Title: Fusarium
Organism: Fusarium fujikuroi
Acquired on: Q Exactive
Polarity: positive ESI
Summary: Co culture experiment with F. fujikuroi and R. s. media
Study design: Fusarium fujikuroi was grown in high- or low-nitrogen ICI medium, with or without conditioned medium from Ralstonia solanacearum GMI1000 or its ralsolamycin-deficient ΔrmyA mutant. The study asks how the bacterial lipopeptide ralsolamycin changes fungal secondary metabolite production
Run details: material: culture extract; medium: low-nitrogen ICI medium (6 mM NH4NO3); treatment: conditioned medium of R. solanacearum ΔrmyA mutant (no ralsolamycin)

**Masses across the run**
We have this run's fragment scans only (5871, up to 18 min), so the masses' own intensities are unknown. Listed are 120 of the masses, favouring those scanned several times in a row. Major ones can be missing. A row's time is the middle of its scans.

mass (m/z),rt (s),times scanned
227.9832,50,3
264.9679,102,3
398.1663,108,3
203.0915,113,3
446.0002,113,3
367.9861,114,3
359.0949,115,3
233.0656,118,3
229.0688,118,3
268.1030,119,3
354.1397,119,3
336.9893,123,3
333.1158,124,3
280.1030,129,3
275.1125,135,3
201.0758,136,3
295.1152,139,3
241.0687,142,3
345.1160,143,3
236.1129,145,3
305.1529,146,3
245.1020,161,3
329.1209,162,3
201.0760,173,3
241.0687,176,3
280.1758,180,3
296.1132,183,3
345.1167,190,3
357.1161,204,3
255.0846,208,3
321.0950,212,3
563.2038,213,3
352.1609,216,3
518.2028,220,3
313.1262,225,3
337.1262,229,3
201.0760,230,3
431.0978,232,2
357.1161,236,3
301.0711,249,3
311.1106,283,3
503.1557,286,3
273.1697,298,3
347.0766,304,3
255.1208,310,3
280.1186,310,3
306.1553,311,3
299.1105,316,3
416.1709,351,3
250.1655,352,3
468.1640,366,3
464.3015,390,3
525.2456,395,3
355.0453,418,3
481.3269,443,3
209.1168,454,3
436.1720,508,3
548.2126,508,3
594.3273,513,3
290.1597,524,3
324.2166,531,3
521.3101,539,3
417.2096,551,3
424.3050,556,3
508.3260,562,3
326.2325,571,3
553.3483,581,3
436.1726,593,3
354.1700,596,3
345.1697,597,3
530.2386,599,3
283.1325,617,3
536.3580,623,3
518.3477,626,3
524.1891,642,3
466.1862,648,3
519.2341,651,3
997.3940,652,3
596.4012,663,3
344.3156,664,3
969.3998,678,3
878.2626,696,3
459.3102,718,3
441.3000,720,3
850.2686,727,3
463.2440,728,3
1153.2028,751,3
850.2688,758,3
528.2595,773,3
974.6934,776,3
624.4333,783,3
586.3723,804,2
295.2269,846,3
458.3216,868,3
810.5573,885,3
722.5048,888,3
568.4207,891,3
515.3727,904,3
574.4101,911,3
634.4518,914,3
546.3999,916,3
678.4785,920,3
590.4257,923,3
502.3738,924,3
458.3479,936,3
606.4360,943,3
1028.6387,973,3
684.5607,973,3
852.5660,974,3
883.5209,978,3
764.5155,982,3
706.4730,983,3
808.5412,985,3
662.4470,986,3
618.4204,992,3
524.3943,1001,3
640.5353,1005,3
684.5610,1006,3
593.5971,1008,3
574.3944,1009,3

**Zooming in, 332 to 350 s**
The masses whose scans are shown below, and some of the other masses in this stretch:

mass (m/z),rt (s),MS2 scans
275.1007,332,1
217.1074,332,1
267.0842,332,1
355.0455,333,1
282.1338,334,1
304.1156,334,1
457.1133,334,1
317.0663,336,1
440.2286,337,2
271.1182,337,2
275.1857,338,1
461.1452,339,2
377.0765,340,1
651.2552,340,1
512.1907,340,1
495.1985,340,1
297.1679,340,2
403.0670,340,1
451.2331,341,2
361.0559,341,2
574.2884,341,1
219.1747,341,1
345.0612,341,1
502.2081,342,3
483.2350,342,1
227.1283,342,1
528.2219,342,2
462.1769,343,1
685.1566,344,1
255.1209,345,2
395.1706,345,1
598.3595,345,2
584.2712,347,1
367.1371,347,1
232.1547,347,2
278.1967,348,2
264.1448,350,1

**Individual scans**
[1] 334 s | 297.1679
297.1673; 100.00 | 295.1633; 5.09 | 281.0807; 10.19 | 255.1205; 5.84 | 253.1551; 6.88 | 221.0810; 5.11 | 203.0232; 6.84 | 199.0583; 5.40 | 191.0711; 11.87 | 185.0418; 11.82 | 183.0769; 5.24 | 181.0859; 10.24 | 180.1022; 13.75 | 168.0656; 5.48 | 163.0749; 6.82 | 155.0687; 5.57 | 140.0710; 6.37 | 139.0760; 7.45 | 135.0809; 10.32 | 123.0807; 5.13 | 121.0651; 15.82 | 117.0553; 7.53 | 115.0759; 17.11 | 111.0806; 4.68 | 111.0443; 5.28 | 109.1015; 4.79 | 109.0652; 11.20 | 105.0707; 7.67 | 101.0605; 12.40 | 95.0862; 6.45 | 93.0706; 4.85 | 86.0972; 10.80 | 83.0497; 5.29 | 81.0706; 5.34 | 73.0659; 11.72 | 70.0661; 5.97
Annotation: By mass alone: 117.0553 C5H9O3+, 115.0759 C6H11O2+, 109.1015 C8H13+, 105.0707 C8H9+, 101.0605 C5H9O2+, 95.0862 C7H11+, 93.0706 C7H9+, 86.0972 C5H12N+, 83.0497 C5H7O+, 81.0706 C6H9+, 70.0661 C4H8N+. Commonly read as 86.0972 (leucine or isoleucine immonium), 70.0661 (proline immonium), though other structures fit.

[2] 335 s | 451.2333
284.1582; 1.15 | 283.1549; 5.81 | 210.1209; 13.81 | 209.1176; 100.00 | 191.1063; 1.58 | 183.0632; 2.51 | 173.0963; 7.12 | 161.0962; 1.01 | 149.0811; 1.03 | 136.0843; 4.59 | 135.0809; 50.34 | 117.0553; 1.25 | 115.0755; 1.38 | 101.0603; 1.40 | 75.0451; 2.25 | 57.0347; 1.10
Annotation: [M+H]+ of C24H34O8, probably CC(C)(c1ccc(OCC(O)CO)cc1)c1ccc(OCC(O)COCC(O)CO)cc1. Likely class: Benzene and substituted derivatives.
Chance of each structure for C24H34O8 [M+H]+: CC(C)(c1ccc(OCC(O)CO)cc1)c1ccc(OCC(O)COCC(O)CO)cc1: 79%; something else: 21%
Peak assignments: 283.1549 = C15H23O5+; 209.1176 = C12H17O3+; 173.0963 = C12H13O+; 135.0809 = C9H11O+

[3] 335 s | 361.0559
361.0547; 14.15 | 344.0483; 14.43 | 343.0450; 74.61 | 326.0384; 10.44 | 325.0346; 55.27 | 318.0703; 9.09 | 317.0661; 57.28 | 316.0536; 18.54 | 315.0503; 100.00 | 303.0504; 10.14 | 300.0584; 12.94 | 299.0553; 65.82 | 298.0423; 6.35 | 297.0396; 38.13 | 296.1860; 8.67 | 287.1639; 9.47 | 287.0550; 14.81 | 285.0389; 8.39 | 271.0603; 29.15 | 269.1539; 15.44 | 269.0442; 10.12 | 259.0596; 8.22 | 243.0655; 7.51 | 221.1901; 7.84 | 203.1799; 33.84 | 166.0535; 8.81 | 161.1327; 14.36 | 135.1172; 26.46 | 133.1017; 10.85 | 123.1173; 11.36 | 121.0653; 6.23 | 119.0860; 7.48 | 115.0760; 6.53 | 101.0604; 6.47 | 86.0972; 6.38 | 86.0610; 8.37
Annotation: Likely formula C17H12O9 ([M+H]+, ion C17H13O9+).
Peak assignments: 361.0547 = C17H13O9+ precursor; 343.0450 = C17H11O8+ (loss of H2O); 325.0346 = C17H9O7+ (loss of 2 H2O); 317.0661 = C16H13O7+ (loss of CO2); 315.0503 = C16H11O7+ (loss of CH2O2); 303.0504 = C15H11O7+ (loss of C2H2O2); 299.0553 = C16H11O6+ (loss of CH2O3); 297.0396 = C16H9O6+ (loss of CH2O2 + H2O); 287.0550 = C15H11O6+ (loss of C2H2O3); 271.0603 = C15H11O5+ (loss of C2H2O4); 243.0655 = C14H11O4+

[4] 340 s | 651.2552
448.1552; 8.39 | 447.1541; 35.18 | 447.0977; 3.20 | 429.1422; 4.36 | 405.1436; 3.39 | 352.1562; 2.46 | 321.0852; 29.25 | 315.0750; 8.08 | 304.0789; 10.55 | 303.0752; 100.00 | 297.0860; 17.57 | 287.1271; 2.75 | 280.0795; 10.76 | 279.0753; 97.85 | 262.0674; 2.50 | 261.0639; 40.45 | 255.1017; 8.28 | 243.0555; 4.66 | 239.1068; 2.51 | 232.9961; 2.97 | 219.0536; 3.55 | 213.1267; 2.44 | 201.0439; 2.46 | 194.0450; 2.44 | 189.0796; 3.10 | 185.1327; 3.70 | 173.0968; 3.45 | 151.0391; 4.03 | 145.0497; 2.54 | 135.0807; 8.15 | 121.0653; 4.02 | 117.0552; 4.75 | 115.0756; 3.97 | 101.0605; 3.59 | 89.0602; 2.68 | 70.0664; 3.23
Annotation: Candidate ion formulas, none certain: C34H39N2O11+ 0.15.

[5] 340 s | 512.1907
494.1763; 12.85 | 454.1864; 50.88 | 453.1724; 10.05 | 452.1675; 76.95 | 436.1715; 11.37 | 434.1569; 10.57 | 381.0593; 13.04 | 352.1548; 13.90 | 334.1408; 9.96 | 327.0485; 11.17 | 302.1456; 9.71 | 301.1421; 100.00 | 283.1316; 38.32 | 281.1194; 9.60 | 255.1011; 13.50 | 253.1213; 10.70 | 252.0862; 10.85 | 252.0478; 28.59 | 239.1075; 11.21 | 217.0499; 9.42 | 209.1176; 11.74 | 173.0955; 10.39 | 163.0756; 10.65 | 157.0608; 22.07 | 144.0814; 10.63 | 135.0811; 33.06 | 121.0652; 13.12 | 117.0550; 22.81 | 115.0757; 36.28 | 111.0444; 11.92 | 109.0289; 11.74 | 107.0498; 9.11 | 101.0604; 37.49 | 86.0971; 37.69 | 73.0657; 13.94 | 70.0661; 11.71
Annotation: By mass alone: 157.0608 C6H9N2O3+, 144.0814 C10H10N+, 135.0811 C9H11O+, 121.0652 C8H9O+, 117.0550 C5H9O3+, 115.0757 C6H11O2+, 111.0444 C6H7O2+, 109.0289 C6H5O2+, 107.0498 C7H7O+, 101.0604 C5H9O2+, 86.0971 C5H12N+, 73.0657 C4H9O+, 70.0661 C4H8N+. Commonly read as 86.0971 (leucine or isoleucine immonium), though other structures fit.

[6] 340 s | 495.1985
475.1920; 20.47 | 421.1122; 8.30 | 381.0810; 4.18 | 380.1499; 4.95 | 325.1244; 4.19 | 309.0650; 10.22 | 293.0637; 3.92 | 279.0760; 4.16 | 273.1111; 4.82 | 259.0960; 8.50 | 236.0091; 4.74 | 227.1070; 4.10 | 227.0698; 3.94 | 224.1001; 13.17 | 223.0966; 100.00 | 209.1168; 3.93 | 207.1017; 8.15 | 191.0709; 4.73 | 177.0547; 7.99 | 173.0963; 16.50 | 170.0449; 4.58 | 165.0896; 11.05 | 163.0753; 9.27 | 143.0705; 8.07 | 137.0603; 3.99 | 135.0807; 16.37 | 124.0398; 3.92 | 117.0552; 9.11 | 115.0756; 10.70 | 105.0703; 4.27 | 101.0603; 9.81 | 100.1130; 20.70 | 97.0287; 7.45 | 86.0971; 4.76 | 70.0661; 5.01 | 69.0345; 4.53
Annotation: Appears at about the same time as scan 2, and the two masses fit one molecule, C24H34O8, as [M+H]+ there and [M+2Na-H]+ here. Going by this scan only: By mass alone: 117.0552 C5H9O3+, 115.0756 C6H11O2+, 101.0603 C5H9O2+, 100.1130 C6H14N+, 97.0287 C5H5O2+, 70.0661 C4H8N+.

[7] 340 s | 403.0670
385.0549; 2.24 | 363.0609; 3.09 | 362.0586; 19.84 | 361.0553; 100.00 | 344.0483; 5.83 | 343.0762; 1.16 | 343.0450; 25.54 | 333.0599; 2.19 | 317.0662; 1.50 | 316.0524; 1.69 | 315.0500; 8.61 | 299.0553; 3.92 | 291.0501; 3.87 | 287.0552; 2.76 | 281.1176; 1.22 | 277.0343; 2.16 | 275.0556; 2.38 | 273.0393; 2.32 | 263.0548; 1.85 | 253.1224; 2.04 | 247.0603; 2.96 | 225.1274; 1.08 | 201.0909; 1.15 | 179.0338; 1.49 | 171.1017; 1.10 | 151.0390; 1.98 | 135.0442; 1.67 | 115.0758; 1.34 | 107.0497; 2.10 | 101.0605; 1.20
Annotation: The ion is best explained as C19H15O10+.
Peak assignments: 361.0553 = C17H13O9+ (loss of C2H2O); 343.0450 = C17H11O8+ (loss of C2H4O2); 315.0500 = C16H11O7+ (loss of C3H4O3)

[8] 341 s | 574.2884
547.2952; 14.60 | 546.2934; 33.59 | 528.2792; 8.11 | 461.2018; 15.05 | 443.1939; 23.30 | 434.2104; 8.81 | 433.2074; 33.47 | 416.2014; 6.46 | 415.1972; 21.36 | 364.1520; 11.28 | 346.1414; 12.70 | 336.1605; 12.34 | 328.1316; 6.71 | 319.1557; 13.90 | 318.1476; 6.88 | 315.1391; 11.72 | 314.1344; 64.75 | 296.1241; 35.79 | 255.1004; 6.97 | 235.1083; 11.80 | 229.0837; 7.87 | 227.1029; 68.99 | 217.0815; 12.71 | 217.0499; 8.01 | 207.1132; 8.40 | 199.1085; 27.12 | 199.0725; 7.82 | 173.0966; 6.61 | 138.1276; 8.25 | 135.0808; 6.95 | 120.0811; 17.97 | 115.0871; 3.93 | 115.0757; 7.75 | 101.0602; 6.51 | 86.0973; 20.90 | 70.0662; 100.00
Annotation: Likely formula C28H39N5O8 ([M+H]+, ion C28H40N5O8+).
Chance of each structure for C28H39N5O8 [M+H]+: CCC(C)C1NC(=O)C(Cc2ccccc2)NC(=O)C(CO)NC(=O)C(CCC(=O)O)NC(=O)C2CCCN2C1=O (in silico): 14%; something else: 86%
Peak assignments: 546.2934 = C27H40N5O7+ (loss of CO); 443.1939 = C22H27N4O6+; 364.1520 = C17H22N3O6+; 346.1414 = C17H20N3O5+; 336.1605 = C21H22NO3+; 314.1344 = C13H20N3O6+; 296.1241 = C13H18N3O5+; 235.1083 = C12H15N2O3+; 229.0837 = C9H13N2O5+; 227.1029 = C10H15N2O4+; 217.0815 = C6H11N5O4+•; 217.0499 = C12H9O4+; 207.1132 = C11H15N2O2+; 199.1085 = C9H15N2O3+; 199.0725 = C8H11N2O4+; 173.0966 = C12H13O+; 138.1276 = C9H16N+; 135.0808 = C9H11O+; 120.0811 = C8H10N+; 115.0757 = C6H11O2+; 101.0602 = C5H9O2+; 86.0973 = C5H12N+; 70.0662 = C4H8N+

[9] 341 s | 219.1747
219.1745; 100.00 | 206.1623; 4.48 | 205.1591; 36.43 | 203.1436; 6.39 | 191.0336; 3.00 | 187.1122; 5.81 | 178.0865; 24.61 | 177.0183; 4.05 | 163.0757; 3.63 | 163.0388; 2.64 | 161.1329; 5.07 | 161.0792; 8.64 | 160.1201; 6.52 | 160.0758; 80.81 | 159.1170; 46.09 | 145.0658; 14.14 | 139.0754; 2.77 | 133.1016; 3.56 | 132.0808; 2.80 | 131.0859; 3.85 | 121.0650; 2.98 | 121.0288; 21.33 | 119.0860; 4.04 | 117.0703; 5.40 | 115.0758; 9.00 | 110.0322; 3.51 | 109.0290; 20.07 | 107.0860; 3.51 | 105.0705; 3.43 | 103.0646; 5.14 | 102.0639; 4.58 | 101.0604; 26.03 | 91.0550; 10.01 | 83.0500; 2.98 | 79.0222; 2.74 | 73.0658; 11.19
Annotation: Best ion formula, uncertain: C15H23O+. This scan alone may not settle the call.

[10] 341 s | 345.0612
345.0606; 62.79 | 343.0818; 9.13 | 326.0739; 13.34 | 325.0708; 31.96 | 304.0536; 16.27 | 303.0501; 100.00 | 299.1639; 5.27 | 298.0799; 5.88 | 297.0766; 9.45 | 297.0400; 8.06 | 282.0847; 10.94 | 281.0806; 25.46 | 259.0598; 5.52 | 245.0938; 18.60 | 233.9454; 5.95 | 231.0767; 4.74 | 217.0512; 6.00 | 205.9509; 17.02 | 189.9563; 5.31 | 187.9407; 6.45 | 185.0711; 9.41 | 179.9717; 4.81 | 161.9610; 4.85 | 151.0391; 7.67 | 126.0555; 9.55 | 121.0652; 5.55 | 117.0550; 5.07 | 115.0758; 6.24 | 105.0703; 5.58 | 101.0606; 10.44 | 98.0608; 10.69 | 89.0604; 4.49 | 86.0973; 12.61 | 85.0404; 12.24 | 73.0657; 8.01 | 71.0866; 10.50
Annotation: By mass alone: 126.0555 C6H8NO2+, 121.0652 C8H9O+, 117.0550 C5H9O3+, 115.0758 C6H11O2+, 105.0703 C8H9+, 101.0606 C5H9O2+, 98.0608 C5H8NO+, 86.0973 C5H12N+, 85.0404 C3H5N2O+, 73.0657 C4H9O+.

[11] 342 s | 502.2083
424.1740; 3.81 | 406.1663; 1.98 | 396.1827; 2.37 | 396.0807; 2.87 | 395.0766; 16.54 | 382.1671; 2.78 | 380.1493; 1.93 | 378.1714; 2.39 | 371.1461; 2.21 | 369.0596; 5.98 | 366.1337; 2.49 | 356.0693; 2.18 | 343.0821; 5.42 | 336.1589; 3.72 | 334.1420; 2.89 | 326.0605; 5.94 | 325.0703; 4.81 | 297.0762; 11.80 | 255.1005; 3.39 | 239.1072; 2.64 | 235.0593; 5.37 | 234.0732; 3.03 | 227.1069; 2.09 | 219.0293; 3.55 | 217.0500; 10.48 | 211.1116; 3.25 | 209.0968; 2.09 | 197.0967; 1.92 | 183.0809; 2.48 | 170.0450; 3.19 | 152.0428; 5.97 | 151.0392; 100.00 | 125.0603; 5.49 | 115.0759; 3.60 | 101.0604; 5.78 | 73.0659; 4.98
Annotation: Best ion formula, uncertain: C26H32NO9+. This spectrum alone may not be enough to confirm it.
Peak assignments: 343.0821 = C18H15O7+; 297.0762 = C17H13O5+; 217.0500 = C12H9O4+; 151.0392 = C8H7O3+; 125.0603 = C7H9O2+; 101.0604 = C5H9O2+; 73.0659 = C4H9O+

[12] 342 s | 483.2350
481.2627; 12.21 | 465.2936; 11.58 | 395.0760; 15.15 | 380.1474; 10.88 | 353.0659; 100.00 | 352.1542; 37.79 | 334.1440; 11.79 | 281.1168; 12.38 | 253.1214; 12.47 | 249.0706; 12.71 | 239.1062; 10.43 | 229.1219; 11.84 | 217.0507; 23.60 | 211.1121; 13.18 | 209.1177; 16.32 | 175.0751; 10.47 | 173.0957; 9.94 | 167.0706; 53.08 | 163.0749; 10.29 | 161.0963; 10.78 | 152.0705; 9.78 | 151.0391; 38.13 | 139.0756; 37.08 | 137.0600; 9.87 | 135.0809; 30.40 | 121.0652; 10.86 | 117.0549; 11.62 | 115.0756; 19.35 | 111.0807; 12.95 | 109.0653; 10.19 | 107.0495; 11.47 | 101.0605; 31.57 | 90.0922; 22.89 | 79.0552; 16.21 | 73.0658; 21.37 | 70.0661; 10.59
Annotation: By mass alone: 135.0809 C9H11O+, 121.0652 C8H9O+, 117.0549 C5H9O3+, 115.0756 C6H11O2+, 111.0807 C7H11O+, 109.0653 C7H9O+, 107.0495 C7H7O+, 101.0605 C5H9O2+, 90.0922 C4H12NO+, 79.0552 C6H7+, 70.0661 C4H8N+.

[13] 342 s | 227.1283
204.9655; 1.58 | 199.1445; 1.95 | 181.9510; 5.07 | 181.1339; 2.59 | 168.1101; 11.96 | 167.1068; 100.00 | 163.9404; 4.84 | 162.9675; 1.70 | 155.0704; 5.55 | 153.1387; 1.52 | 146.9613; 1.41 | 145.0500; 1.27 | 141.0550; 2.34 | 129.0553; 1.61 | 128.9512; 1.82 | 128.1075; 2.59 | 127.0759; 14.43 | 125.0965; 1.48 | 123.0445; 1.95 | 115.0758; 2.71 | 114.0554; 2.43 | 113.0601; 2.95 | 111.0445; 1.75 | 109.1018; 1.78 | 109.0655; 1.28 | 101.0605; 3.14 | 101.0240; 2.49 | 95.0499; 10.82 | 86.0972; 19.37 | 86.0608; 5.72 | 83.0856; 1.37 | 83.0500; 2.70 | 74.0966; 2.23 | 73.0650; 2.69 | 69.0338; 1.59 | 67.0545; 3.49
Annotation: Precursor loses C2H4O2 to 167.1068. By mass alone: 127.0759 C7H11O2+, 95.0499 C6H7O+, 86.0972 C5H12N+. Commonly read as 86.0972 (leucine or isoleucine immonium), though other structures fit.

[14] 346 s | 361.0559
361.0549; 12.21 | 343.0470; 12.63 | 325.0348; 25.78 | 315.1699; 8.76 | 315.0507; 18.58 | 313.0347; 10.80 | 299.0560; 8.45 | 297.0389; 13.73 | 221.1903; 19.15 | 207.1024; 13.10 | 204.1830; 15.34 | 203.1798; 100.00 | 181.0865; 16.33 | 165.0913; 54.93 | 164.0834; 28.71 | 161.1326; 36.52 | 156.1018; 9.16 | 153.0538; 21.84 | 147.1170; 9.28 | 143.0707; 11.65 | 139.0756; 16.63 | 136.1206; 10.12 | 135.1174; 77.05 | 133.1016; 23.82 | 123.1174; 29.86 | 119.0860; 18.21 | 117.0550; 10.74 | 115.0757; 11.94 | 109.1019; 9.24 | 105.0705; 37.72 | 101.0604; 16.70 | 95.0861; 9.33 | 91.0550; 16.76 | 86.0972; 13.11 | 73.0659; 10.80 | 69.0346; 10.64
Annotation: Precursor loses H2O to 343.0470, CH2O2 to 315.0507. By mass alone: 147.1170 C11H15+, 143.0707 C7H11O3+, 135.1174 C10H15+, 133.1016 C10H13+, 123.1174 C9H15+, 119.0860 C9H11+, 117.0550 C5H9O3+, 115.0757 C6H11O2+, 109.1019 C8H13+, 105.0705 C8H9+, 101.0604 C5H9O2+, 95.0861 C7H11+, 91.0550 C7H7+, 86.0972 C5H12N+. Commonly read as 91.0550 (benzyl or tropylium), though other structures fit.

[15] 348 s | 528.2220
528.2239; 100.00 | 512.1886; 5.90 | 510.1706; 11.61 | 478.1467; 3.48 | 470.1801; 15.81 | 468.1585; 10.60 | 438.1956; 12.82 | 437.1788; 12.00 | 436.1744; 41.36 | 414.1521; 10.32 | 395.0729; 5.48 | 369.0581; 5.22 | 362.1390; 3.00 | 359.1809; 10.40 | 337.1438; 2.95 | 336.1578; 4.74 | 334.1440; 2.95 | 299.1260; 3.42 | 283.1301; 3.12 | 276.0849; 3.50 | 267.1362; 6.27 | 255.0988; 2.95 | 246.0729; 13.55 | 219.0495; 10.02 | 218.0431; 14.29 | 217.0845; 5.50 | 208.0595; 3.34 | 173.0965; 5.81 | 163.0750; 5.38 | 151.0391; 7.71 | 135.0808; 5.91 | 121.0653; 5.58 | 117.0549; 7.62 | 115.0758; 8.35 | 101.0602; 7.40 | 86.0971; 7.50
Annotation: By mass alone: 135.0808 C9H11O+, 121.0653 C8H9O+, 117.0549 C5H9O3+, 115.0758 C6H11O2+, 101.0602 C5H9O2+, 86.0971 C5H12N+. Commonly read as 86.0971 (leucine or isoleucine immonium), though other structures fit.

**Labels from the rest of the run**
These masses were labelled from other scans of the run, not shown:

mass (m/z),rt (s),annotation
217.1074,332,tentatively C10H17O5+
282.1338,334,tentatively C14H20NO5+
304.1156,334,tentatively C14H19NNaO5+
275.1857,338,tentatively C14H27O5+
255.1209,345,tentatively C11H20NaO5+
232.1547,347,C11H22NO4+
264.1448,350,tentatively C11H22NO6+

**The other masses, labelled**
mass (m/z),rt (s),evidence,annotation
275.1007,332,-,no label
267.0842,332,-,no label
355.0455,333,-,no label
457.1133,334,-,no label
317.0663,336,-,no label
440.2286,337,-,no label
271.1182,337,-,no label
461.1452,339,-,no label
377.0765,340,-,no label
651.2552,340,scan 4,no label
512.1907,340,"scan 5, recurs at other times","no label (perhaps background, or a peak's tail)"
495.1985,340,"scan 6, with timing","probably [M+2Na-H]+ of the molecule that gives 451.2331 (C24H34O8), usually a lab contaminant"
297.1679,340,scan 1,no label
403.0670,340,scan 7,C19H15O10+
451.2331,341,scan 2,"likely CC(C)(c1ccc(OCC(O)CO)cc1)c1ccc(OCC(O)COCC(O)CO)cc1, C24H34O8 [M+H]+, usually a lab contaminant"
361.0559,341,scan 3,probably C17H12O9 [M+H]+
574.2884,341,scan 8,probably C28H39N5O8 [M+H]+
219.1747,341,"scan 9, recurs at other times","tentatively C15H23O+ (perhaps background, or a peak's tail)"
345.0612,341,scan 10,no label
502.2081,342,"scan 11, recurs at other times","tentatively C26H32NO9+ (perhaps background, or a peak's tail)"
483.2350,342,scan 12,no label
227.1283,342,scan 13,no label
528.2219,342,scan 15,no label
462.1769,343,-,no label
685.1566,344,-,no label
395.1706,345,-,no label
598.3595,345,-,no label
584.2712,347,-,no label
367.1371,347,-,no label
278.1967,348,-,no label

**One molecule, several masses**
- At 341 s, 2 masses probably come from one molecule, likely CC(C)(c1ccc(OCC(O)CO)cc1)c1ccc(OCC(O)COCC(O)CO)cc1 (C24H34O8), usually a lab contaminant: 451.2331 [M+H]+ and 495.1985 [M+2Na-H]+.